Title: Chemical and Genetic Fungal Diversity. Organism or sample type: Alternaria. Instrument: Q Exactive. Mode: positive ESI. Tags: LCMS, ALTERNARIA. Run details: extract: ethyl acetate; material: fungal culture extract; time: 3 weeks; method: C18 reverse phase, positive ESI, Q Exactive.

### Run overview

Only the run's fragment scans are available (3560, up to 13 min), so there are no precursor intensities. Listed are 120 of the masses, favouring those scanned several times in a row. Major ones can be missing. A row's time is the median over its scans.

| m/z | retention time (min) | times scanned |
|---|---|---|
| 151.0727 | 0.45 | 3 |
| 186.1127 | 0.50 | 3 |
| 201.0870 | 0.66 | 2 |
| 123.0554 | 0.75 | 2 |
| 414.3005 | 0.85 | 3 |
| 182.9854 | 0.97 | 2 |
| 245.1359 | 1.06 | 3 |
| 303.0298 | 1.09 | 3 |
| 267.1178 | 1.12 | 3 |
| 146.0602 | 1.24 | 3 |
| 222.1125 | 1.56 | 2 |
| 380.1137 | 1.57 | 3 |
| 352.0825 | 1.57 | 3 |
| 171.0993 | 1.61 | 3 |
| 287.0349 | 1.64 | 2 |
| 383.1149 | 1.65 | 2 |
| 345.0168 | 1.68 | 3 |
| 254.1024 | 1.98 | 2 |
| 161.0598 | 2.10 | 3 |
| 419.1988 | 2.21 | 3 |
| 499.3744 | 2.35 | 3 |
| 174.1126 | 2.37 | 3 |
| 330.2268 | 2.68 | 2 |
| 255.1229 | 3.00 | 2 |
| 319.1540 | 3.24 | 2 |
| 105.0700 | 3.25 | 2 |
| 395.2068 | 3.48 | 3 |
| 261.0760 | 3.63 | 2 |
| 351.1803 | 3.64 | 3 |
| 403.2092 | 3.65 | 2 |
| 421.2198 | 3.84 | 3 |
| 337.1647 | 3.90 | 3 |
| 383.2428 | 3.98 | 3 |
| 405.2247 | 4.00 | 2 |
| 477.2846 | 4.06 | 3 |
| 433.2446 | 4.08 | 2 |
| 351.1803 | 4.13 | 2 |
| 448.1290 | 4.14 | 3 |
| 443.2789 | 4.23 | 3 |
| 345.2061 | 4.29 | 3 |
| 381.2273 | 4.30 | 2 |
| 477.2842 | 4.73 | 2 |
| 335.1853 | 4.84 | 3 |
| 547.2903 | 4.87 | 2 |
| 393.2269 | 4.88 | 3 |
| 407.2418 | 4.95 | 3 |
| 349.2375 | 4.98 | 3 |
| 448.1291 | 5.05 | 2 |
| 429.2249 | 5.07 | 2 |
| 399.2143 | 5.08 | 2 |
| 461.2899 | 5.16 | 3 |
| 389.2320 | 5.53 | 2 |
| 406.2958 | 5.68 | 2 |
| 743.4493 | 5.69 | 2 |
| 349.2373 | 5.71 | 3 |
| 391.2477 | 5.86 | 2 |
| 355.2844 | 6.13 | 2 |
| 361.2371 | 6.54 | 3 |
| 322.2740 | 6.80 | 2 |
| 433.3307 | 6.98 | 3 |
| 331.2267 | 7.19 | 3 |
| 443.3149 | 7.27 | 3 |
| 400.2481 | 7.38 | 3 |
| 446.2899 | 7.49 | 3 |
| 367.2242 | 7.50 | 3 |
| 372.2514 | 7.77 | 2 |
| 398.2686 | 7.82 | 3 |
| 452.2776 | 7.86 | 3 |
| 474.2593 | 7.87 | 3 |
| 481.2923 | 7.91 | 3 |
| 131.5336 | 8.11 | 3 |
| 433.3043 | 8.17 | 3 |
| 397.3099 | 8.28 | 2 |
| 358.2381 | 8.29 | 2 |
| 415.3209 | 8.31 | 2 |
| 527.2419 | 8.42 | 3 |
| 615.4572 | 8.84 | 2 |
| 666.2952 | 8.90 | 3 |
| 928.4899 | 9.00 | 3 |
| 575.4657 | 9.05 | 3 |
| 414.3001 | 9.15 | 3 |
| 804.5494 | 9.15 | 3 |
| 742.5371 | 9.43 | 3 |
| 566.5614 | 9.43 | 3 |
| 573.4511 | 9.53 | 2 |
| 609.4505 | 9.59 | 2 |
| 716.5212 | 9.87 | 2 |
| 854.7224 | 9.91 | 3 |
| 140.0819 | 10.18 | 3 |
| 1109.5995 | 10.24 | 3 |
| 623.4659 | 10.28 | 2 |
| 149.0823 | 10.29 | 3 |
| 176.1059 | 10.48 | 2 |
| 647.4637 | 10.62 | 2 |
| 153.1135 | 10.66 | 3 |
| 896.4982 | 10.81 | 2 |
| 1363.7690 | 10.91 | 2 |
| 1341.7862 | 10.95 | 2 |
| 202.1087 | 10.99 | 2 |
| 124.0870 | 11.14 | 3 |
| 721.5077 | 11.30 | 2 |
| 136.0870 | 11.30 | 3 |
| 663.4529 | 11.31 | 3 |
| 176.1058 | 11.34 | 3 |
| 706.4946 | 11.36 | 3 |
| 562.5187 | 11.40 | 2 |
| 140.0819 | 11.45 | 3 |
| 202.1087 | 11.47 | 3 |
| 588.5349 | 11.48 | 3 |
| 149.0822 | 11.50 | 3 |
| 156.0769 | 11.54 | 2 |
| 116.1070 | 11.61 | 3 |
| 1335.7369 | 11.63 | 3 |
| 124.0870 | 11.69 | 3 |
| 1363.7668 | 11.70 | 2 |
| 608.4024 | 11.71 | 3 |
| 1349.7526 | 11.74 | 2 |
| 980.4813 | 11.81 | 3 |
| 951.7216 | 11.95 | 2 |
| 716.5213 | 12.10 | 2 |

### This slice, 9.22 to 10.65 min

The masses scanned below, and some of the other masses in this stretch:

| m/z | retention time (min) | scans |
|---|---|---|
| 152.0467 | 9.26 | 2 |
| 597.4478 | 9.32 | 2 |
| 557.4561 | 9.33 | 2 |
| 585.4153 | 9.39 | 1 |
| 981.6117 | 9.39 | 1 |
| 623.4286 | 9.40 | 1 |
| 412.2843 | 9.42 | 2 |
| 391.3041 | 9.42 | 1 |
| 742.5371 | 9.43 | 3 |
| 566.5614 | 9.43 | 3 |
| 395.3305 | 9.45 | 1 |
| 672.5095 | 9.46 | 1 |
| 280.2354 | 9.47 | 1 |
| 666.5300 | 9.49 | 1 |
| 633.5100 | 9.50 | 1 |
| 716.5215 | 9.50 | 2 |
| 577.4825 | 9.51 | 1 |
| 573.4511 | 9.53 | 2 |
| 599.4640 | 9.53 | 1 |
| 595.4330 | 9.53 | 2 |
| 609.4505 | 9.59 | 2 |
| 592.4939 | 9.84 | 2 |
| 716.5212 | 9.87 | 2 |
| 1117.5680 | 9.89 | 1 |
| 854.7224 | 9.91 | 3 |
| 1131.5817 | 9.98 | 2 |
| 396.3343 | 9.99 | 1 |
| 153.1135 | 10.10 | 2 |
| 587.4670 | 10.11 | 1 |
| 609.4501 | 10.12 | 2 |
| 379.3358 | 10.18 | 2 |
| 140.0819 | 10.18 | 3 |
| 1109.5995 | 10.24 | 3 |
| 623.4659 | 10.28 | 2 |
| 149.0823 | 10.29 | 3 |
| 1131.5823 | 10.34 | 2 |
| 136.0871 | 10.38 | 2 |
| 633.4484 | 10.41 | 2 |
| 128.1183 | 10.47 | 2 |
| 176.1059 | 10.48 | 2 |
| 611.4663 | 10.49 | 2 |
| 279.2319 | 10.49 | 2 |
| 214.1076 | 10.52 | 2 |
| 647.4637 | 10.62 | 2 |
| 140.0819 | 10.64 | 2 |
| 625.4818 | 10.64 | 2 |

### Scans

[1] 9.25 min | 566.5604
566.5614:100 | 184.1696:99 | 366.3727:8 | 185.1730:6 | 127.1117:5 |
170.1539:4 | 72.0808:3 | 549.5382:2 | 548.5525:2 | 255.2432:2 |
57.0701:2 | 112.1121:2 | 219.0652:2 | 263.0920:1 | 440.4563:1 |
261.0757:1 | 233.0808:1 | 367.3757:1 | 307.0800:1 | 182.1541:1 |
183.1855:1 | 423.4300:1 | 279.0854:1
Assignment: C35H72N3O2+; most likely C35H71N3O2 as [M+H]+. No structure assigned. (p = 0.88). Likely class: Fatty Acyls.
Fragment ions:
127.1117 = C8H15O+
184.1696 = C11H22NO+
366.3727 = C24H48NO+
566.5614 = C35H72N3O2+ precursor
Ranked candidates for C35H71N3O2 [M+H]+:
0.14 CCCCCCCCCCCCCCCCCCCC(=O)NCCCCNCCCNC(=O)CCCCCCC (in silico)
0.86 none of these

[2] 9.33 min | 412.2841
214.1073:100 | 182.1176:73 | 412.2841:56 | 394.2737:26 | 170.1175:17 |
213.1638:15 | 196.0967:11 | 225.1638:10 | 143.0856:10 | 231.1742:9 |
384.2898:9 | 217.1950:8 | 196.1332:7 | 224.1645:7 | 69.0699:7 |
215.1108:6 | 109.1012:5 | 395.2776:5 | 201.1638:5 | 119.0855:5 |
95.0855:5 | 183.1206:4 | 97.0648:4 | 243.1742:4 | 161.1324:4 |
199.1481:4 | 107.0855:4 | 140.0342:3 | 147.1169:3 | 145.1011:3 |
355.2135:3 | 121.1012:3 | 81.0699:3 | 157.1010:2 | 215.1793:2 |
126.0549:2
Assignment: The ion is C26H38NO3+. (p = 0.99). Likely class: Prenol lipids.
Fragment ions:
69.0699 = C5H9+
95.0855 = C7H11+
97.0648 = C6H9O+
109.1012 = C8H13+
119.0855 = C9H11+
143.0856 = C11H11+
170.1175 = C9H16NO2+
182.1176 = C10H16NO2+
196.0967 = C10H14NO3+
196.1332 = C11H18NO2+
201.1638 = C15H21+
213.1638 = C16H21+
217.1950 = C16H25+
224.1645 = C13H22NO2+
225.1638 = C17H21+
231.1742 = C16H23O+
243.1742 = C17H23O+
384.2898 = C25H38NO2+ (loss of CO)
394.2737 = C26H36NO2+ (loss of H2O)
412.2841 = C26H38NO3+ precursor

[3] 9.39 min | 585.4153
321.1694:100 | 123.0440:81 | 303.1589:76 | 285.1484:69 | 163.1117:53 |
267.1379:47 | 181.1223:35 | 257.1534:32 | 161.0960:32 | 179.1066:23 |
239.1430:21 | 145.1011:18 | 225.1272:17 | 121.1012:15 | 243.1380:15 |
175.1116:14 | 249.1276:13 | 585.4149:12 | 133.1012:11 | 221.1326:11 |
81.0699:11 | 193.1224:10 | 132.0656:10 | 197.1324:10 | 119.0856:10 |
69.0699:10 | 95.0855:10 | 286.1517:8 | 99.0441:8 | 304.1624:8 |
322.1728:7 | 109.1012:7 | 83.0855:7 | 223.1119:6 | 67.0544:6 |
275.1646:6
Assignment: C36H57O6+; most likely C36H56O6 as [M+H]+. No structure assigned. (p = 0.85).
Fragment ions:
67.0544 = C5H7+
69.0699 = C5H9+
81.0699 = C6H9+
83.0855 = C6H11+
95.0855 = C7H11+
99.0441 = C5H7O2+
109.1012 = C8H13+
119.0856 = C9H11+
123.0440 = C7H7O2+
133.1012 = C10H13+
145.1011 = C11H13+
161.0960 = C11H13O+
163.1117 = C11H15O+
175.1116 = C12H15O+
179.1066 = C11H15O2+
181.1223 = C11H17O2+
193.1224 = C12H17O2+
197.1324 = C15H17+
221.1326 = C17H17+
223.1119 = C16H15O+
225.1272 = C16H17O+
239.1430 = C17H19O+
243.1380 = C16H19O2+
249.1276 = C18H17O+
257.1534 = C17H21O2+
267.1379 = C18H19O2+
275.1646 = C17H23O3+
285.1484 = C18H21O3+
303.1589 = C18H23O4+
321.1694 = C18H25O5+
585.4149 = C36H57O6+ precursor

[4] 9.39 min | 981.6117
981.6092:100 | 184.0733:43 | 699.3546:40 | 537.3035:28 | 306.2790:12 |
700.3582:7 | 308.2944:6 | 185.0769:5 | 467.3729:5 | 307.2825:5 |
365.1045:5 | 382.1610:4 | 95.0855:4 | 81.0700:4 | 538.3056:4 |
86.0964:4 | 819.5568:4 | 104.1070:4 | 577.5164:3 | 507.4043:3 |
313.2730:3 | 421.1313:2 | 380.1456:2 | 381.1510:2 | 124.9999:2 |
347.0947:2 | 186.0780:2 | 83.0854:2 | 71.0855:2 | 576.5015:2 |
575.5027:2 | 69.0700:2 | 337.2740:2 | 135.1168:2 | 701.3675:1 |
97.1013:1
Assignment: Low-mass fragments fit 104.1070 C5H14NO+, 95.0855 C7H11+, 86.0964 C5H12N+, 81.0700 C6H9+.

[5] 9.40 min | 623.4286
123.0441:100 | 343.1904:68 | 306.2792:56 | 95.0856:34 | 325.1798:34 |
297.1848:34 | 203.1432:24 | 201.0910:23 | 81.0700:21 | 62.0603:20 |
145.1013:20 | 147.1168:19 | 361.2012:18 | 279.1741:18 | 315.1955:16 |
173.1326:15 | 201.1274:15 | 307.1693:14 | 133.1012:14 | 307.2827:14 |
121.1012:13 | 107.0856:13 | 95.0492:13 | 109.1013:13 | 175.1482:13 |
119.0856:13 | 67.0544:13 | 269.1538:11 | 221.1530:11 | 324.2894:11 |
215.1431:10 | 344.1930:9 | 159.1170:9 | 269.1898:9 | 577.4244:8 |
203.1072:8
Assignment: Low-mass fragments fit 173.1326 C13H17+, 159.1170 C12H15+, 147.1168 C11H15+, 145.1013 C11H13+, 133.1012 C10H13+, 123.0441 C7H7O2+, 119.0856 C9H11+, 109.1013 C8H13+, 107.0856 C8H11+, 95.0856 C7H11+, 95.0492 C6H7O+, 81.0700 C6H9+, 67.0544 C5H7+, 62.0603 C2H8NO+.

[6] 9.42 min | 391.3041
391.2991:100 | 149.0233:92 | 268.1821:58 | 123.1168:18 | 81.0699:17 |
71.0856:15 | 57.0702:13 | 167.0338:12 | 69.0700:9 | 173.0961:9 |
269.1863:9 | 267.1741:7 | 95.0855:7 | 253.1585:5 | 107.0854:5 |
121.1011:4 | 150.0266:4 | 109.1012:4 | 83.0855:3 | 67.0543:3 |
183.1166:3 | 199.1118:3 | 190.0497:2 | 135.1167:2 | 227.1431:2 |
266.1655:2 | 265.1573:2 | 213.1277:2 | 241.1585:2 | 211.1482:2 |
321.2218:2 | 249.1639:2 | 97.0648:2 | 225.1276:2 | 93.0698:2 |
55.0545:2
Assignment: Low-mass fragments fit 123.1168 C9H15+, 107.0854 C8H11+, 95.0855 C7H11+, 81.0699 C6H9+, 71.0856 C5H11+, 69.0700 C5H9+, 57.0702 C4H9+.

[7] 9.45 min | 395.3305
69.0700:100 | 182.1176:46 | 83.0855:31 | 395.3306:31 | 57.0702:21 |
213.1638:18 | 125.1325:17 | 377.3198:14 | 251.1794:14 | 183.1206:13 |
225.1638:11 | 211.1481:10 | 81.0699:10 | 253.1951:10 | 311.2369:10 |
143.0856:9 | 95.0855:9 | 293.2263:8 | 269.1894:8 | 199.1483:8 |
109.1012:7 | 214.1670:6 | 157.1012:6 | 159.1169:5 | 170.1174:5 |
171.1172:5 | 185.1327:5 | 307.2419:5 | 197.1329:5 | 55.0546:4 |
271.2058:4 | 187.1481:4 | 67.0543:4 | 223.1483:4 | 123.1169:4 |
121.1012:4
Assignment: C28H43O+; most likely C28H42O as [M+H]+. No structure assigned. (p = 0.75). Likely class: Steroids and steroid derivatives.
Fragment ions:
55.0546 = C4H7+
57.0702 = C4H9+
67.0543 = C5H7+
69.0700 = C5H9+
81.0699 = C6H9+
83.0855 = C6H11+
95.0855 = C7H11+
109.1012 = C8H13+
125.1325 = C9H17+
143.0856 = C11H11+
157.1012 = C12H13+
159.1169 = C12H15+
171.1172 = C13H15+
185.1327 = C14H17+
187.1481 = C14H19+
197.1329 = C15H17+
199.1483 = C15H19+
211.1481 = C16H19+
213.1638 = C16H21+
223.1483 = C17H19+
225.1638 = C17H21+
251.1794 = C19H23+
253.1951 = C19H25+
269.1894 = C19H25O+
271.2058 = C19H27O+
293.2263 = C22H29+
307.2419 = C23H31+ (loss of C5H12O)
311.2369 = C22H31O+ (loss of C6H12)
377.3198 = C28H41+ (loss of H2O)
395.3306 = C28H43O+ precursor
Ranked candidates:
0.34 CC(C)C(C)C=CC(C)C1CC=C2C3=C(CCC21C)C1(C)CCC(O)CC1=CC3 as [M+H]+
0.14 Cerevisterol, CC(C)C(C)C=CC(C)C1CCC2C3=CC(O)C4(O)CC(O)CCC4(C)C3CCC21C as [M+H-2H2O]+
0.52 none of these

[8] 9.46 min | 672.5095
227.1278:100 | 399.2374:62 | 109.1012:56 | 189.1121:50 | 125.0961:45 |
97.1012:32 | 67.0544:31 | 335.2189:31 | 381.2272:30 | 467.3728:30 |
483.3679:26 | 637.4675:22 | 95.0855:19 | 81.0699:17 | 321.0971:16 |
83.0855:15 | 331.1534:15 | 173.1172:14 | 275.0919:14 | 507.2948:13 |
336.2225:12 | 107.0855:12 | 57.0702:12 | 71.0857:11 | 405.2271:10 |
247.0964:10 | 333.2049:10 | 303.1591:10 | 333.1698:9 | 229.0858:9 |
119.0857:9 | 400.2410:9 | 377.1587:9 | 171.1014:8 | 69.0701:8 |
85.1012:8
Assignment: Low-mass fragments fit 173.1172 C9H17O3+, 171.1014 C9H15O3+, 125.0961 C8H13O+, 119.0857 C9H11+, 109.1012 C8H13+, 107.0855 C8H11+, 97.1012 C7H13+, 95.0855 C7H11+, 85.1012 C6H13+, 83.0855 C6H11+, 81.0699 C6H9+, 71.0857 C5H11+, 69.0701 C5H9+, 67.0544 C5H7+, 57.0702 C4H9+.

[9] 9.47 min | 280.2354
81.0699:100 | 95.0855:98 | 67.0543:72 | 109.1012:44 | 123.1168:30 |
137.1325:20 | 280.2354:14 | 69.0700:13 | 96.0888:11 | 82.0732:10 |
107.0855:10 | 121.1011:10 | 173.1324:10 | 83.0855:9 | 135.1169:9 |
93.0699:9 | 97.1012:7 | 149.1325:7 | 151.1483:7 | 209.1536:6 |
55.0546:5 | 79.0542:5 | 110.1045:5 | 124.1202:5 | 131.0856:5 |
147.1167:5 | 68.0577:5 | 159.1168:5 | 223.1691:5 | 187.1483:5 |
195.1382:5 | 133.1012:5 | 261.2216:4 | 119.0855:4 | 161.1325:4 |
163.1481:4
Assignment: Best ion formula, uncertain: C18H31O2+. The selected precursor is its M+1 isotope peak. (p = 0.85)

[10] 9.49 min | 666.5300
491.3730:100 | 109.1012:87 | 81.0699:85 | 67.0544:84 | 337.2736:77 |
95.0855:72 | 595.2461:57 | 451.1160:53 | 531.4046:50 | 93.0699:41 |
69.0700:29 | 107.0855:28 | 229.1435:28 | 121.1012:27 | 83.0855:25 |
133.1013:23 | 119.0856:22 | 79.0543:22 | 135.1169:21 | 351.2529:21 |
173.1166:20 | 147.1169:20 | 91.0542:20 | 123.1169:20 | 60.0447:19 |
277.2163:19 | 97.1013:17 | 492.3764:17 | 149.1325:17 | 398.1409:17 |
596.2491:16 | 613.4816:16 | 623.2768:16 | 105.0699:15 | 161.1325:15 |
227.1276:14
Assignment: Best ion formula, uncertain: C39H72NO7+. This ion alone may not settle the call. (p = 0.64).
Fragment ions:
67.0544 = C5H7+
69.0700 = C5H9+
79.0543 = C6H7+
81.0699 = C6H9+
83.0855 = C6H11+
91.0542 = C7H7+
93.0699 = C7H9+
95.0855 = C7H11+
97.1013 = C7H13+
105.0699 = C8H9+
107.0855 = C8H11+
109.1012 = C8H13+
119.0856 = C9H11+
123.1169 = C9H15+
133.1013 = C10H13+
135.1169 = C10H15+
147.1169 = C11H15+
149.1325 = C11H17+
161.1325 = C12H17+
173.1166 = C9H17O3+
227.1276 = C12H19O4+
229.1435 = C12H21O4+
277.2163 = C18H29O2+
337.2736 = C21H37O3+
351.2529 = C21H35O4+
491.3730 = C30H51O5+
613.4816 = C39H65O5+ (loss of 2 H2O + NH3)

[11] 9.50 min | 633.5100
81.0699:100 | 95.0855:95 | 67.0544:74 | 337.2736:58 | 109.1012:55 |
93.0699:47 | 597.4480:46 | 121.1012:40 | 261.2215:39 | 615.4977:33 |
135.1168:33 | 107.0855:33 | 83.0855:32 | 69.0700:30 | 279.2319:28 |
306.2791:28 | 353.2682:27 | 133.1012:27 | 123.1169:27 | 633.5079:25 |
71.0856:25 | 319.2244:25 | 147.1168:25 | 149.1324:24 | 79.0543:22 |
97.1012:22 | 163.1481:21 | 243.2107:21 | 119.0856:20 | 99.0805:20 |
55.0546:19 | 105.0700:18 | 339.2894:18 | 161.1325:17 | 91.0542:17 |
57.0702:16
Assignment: Best ion formula, uncertain: C39H69O6+.
Fragment ions:
55.0546 = C4H7+
57.0702 = C4H9+
67.0544 = C5H7+
69.0700 = C5H9+
71.0856 = C5H11+
79.0543 = C6H7+
81.0699 = C6H9+
83.0855 = C6H11+
91.0542 = C7H7+
93.0699 = C7H9+
95.0855 = C7H11+
97.1012 = C7H13+
99.0805 = C6H11O+
105.0700 = C8H9+
107.0855 = C8H11+
109.1012 = C8H13+
119.0856 = C9H11+
123.1169 = C9H15+
133.1012 = C10H13+
135.1168 = C10H15+
147.1168 = C11H15+
149.1324 = C11H17+
161.1325 = C12H17+
163.1481 = C12H19+
243.2107 = C18H27+
261.2215 = C18H29O+
279.2319 = C18H31O2+
337.2736 = C21H37O3+
339.2894 = C21H39O3+
353.2682 = C21H37O4+
615.4977 = C39H67O5+ (loss of H2O)
633.5079 = C39H69O6+ precursor

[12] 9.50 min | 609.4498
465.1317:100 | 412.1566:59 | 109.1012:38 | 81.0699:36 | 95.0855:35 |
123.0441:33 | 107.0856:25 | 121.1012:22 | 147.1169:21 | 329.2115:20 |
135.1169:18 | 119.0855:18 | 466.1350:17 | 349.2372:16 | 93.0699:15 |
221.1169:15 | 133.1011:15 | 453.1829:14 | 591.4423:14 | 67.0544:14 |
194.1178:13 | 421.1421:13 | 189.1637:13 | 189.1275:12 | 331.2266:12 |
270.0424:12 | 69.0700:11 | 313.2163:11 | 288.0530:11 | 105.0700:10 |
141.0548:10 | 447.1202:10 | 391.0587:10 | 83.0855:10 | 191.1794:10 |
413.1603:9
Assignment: Best ion formula, uncertain: C39H61O5+. This scan alone may not settle the call. (p = 0.83).
Fragment ions:
67.0544 = C5H7+
69.0700 = C5H9+
81.0699 = C6H9+
83.0855 = C6H11+
93.0699 = C7H9+
95.0855 = C7H11+
105.0700 = C8H9+
107.0856 = C8H11+
109.1012 = C8H13+
119.0855 = C9H11+
123.0441 = C7H7O2+
133.1011 = C10H13+
135.1169 = C10H15+
141.0548 = C7H9O3+
147.1169 = C11H15+
189.1275 = C13H17O+
189.1637 = C14H21+
191.1794 = C14H23+
221.1169 = C13H17O3+
313.2163 = C21H29O2+
329.2115 = C21H29O3+
331.2266 = C21H31O3+
349.2372 = C21H33O4+
591.4423 = C39H59O4+ (loss of H2O)

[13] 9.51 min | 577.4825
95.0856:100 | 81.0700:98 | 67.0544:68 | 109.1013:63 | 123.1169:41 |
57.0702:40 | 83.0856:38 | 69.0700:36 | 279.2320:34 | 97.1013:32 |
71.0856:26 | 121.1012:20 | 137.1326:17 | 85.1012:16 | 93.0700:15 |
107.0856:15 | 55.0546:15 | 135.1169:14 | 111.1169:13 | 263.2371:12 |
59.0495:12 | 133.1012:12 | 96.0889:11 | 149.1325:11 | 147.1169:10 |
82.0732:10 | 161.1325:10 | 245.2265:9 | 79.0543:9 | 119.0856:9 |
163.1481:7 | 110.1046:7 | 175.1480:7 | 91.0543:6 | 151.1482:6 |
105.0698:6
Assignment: Best ion formula, uncertain: C36H65O5+. (p = 0.90). Likely class: Glycerolipids. This scan alone may not settle the call.
Fragment ions:
55.0546 = C4H7+
57.0702 = C4H9+
59.0495 = C3H7O+
67.0544 = C5H7+
69.0700 = C5H9+
71.0856 = C5H11+
79.0543 = C6H7+
81.0700 = C6H9+
83.0856 = C6H11+
85.1012 = C6H13+
91.0543 = C7H7+
93.0700 = C7H9+
95.0856 = C7H11+
97.1013 = C7H13+
105.0698 = C8H9+
107.0856 = C8H11+
109.1013 = C8H13+
111.1169 = C8H15+
119.0856 = C9H11+
123.1169 = C9H15+
133.1012 = C10H13+
135.1169 = C10H15+
137.1326 = C10H17+
147.1169 = C11H15+
149.1325 = C11H17+
151.1482 = C11H19+
161.1325 = C12H17+
163.1481 = C12H19+
175.1480 = C13H19+
245.2265 = C18H29+
263.2371 = C18H31O+
279.2320 = C18H31O2+

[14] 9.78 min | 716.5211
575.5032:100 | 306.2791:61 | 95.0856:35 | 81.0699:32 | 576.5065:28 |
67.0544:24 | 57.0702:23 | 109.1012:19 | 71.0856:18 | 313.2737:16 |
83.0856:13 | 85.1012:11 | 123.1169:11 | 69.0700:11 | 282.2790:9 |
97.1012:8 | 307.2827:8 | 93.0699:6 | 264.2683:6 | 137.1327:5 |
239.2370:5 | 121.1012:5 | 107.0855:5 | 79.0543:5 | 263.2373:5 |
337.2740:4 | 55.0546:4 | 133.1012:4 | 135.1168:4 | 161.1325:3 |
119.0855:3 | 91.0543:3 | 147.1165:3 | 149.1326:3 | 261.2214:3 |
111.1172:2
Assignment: [M+H]+ of PE 34:2, C39H74NO8P (rule-based lipid annotation). Only the total of carbons and double bonds is known.
Fragment ions:
55.0546 = C4H7+
57.0702 = C4H9+
67.0544 = C5H7+
69.0700 = C5H9+
71.0856 = C5H11+
79.0543 = C6H7+
81.0699 = C6H9+
83.0856 = C6H11+
85.1012 = C6H13+
93.0699 = C7H9+
95.0856 = C7H11+
97.1012 = C7H13+
107.0855 = C8H11+
109.1012 = C8H13+
123.1169 = C9H15+
133.1012 = C10H13+
137.1327 = C10H17+
239.2370 = C16H31O+
263.2373 = C18H31O+
264.2683 = C18H34N+
282.2790 = C18H36NO+
306.2791 = C20H36NO+
313.2737 = C19H37O3+
337.2740 = C21H37O3+
575.5032 = C37H67O4+

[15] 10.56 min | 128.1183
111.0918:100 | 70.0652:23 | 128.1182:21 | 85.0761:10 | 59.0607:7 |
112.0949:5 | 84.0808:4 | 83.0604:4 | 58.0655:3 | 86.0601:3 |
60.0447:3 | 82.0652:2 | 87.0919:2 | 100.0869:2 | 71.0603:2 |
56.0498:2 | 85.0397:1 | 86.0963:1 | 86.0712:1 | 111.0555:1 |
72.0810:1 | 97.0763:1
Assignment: The ion is C6H14N3+. (p = 1.00).
Fragment ions:
59.0607 = C2H7N2+ (loss of C4H7N)
70.0652 = C4H8N+ (loss of C2H6N2)
85.0761 = C4H9N2+ (loss of C2H5N)
111.0918 = C6H11N2+ (loss of NH3)
128.1182 = C6H14N3+ precursor
Ranked candidates for C6H13N3 [M+H]+:
0.10 2-(2-methyl-4,5-dihydroimidazol-1-yl)ethanamine, CC1=NCCN1CCN
0.90 none of these

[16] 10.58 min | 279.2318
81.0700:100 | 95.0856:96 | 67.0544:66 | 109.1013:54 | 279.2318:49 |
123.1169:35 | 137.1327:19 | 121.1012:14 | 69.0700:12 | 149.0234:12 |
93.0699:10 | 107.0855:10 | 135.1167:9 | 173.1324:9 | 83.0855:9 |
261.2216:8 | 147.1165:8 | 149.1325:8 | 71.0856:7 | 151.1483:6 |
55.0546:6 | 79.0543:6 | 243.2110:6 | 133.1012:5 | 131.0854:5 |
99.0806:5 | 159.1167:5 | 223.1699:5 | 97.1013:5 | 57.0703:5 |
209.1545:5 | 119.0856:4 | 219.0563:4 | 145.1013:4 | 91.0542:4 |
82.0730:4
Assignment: The ion is C18H31O2+. (p = 1.00). Likely class: Fatty Acyls.
Fragment ions:
55.0546 = C4H7+
57.0703 = C4H9+
67.0544 = C5H7+
69.0700 = C5H9+
71.0856 = C5H11+
79.0543 = C6H7+
81.0700 = C6H9+
83.0855 = C6H11+
91.0542 = C7H7+
93.0699 = C7H9+
95.0856 = C7H11+
97.1013 = C7H13+
99.0806 = C6H11O+
107.0855 = C8H11+
109.1013 = C8H13+
119.0856 = C9H11+
123.1169 = C9H15+
131.0854 = C10H11+
133.1012 = C10H13+
135.1167 = C10H15+
137.1327 = C10H17+
145.1013 = C11H13+
147.1165 = C11H15+
149.1325 = C11H17+
151.1483 = C11H19+
209.1545 = C13H21O2+ (loss of C5H10)
223.1699 = C14H23O2+ (loss of C4H8)
243.2110 = C18H27+ (loss of 2 H2O)
261.2216 = C18H29O+ (loss of H2O)
279.2318 = C18H31O2+ precursor

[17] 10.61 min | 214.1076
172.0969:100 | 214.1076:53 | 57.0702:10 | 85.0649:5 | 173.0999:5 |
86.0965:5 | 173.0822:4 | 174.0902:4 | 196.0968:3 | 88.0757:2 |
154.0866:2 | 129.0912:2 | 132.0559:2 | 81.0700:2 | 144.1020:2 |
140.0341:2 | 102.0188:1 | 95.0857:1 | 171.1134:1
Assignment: The ion is C10H16NO4+. (p = 1.00).
Fragment ions:
57.0702 = C4H9+
85.0649 = C5H9O+
86.0965 = C5H12N+
172.0969 = C8H14NO3+ (loss of C2H2O)
214.1076 = C10H16NO4+ precursor

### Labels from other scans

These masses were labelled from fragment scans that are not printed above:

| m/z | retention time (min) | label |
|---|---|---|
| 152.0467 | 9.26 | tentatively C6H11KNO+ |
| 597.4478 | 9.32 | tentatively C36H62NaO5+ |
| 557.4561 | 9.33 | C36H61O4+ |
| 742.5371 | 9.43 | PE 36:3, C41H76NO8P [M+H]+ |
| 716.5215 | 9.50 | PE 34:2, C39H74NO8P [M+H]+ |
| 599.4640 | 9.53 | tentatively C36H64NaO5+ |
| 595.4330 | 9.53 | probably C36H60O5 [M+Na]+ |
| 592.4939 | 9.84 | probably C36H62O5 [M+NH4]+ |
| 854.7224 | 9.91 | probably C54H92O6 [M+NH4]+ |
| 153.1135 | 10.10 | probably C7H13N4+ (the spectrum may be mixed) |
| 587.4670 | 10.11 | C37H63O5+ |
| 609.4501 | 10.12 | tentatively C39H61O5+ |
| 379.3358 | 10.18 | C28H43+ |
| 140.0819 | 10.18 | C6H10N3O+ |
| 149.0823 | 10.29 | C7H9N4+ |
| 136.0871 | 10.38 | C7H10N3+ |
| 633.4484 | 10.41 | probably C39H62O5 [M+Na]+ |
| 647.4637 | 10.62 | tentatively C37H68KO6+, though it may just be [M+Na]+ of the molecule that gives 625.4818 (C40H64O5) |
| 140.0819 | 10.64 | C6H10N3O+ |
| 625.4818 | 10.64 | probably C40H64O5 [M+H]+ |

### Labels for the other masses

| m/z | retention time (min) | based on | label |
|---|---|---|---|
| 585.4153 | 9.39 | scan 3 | probably C36H56O6 [M+H]+ |
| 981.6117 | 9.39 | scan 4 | unknown |
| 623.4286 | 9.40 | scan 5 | unknown |
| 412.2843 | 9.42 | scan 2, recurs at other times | C26H38NO3+ (perhaps background, or a peak's tail) |
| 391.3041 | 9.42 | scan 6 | unknown |
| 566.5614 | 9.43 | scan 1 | probably C35H71N3O2 [M+H]+ |
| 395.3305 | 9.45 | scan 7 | probably C28H42O [M+H]+ |
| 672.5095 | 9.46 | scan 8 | unknown |
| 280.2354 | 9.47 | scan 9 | perhaps an isotope peak of C18H31O2+ |
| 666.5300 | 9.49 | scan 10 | tentatively C39H72NO7+ |
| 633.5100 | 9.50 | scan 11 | tentatively C39H69O6+ |
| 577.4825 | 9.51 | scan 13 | tentatively C36H65O5+ |
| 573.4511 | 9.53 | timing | probably [M+H]+ of the molecule that gives 595.4330 (C36H60O5) |
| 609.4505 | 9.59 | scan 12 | tentatively C39H61O5+ |
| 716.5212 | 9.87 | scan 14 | PE 34:2, C39H74NO8P [M+H]+ |
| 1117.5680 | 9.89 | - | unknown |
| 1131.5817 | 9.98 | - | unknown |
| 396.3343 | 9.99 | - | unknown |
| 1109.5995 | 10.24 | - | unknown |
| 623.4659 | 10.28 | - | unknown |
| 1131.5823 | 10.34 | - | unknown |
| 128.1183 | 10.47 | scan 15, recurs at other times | C6H14N3+ (perhaps background, or a peak's tail) |
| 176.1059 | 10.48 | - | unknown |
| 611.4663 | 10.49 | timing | probably [M+H]+ of the molecule that gives 633.4484 (C39H62O5) |
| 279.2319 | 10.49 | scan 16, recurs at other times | C18H31O2+ (perhaps background, or a peak's tail) |
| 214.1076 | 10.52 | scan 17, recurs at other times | C10H16NO4+ (perhaps background, or a peak's tail) |

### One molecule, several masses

- At 9.53 min, 2 masses probably come from one molecule, C36H60O5: 595.4330 [M+Na]+ and 573.4511 [M+H]+.
- At 10.41 min, 2 masses probably come from one molecule, C39H62O5: 633.4484 [M+Na]+ and 611.4663 [M+H]+.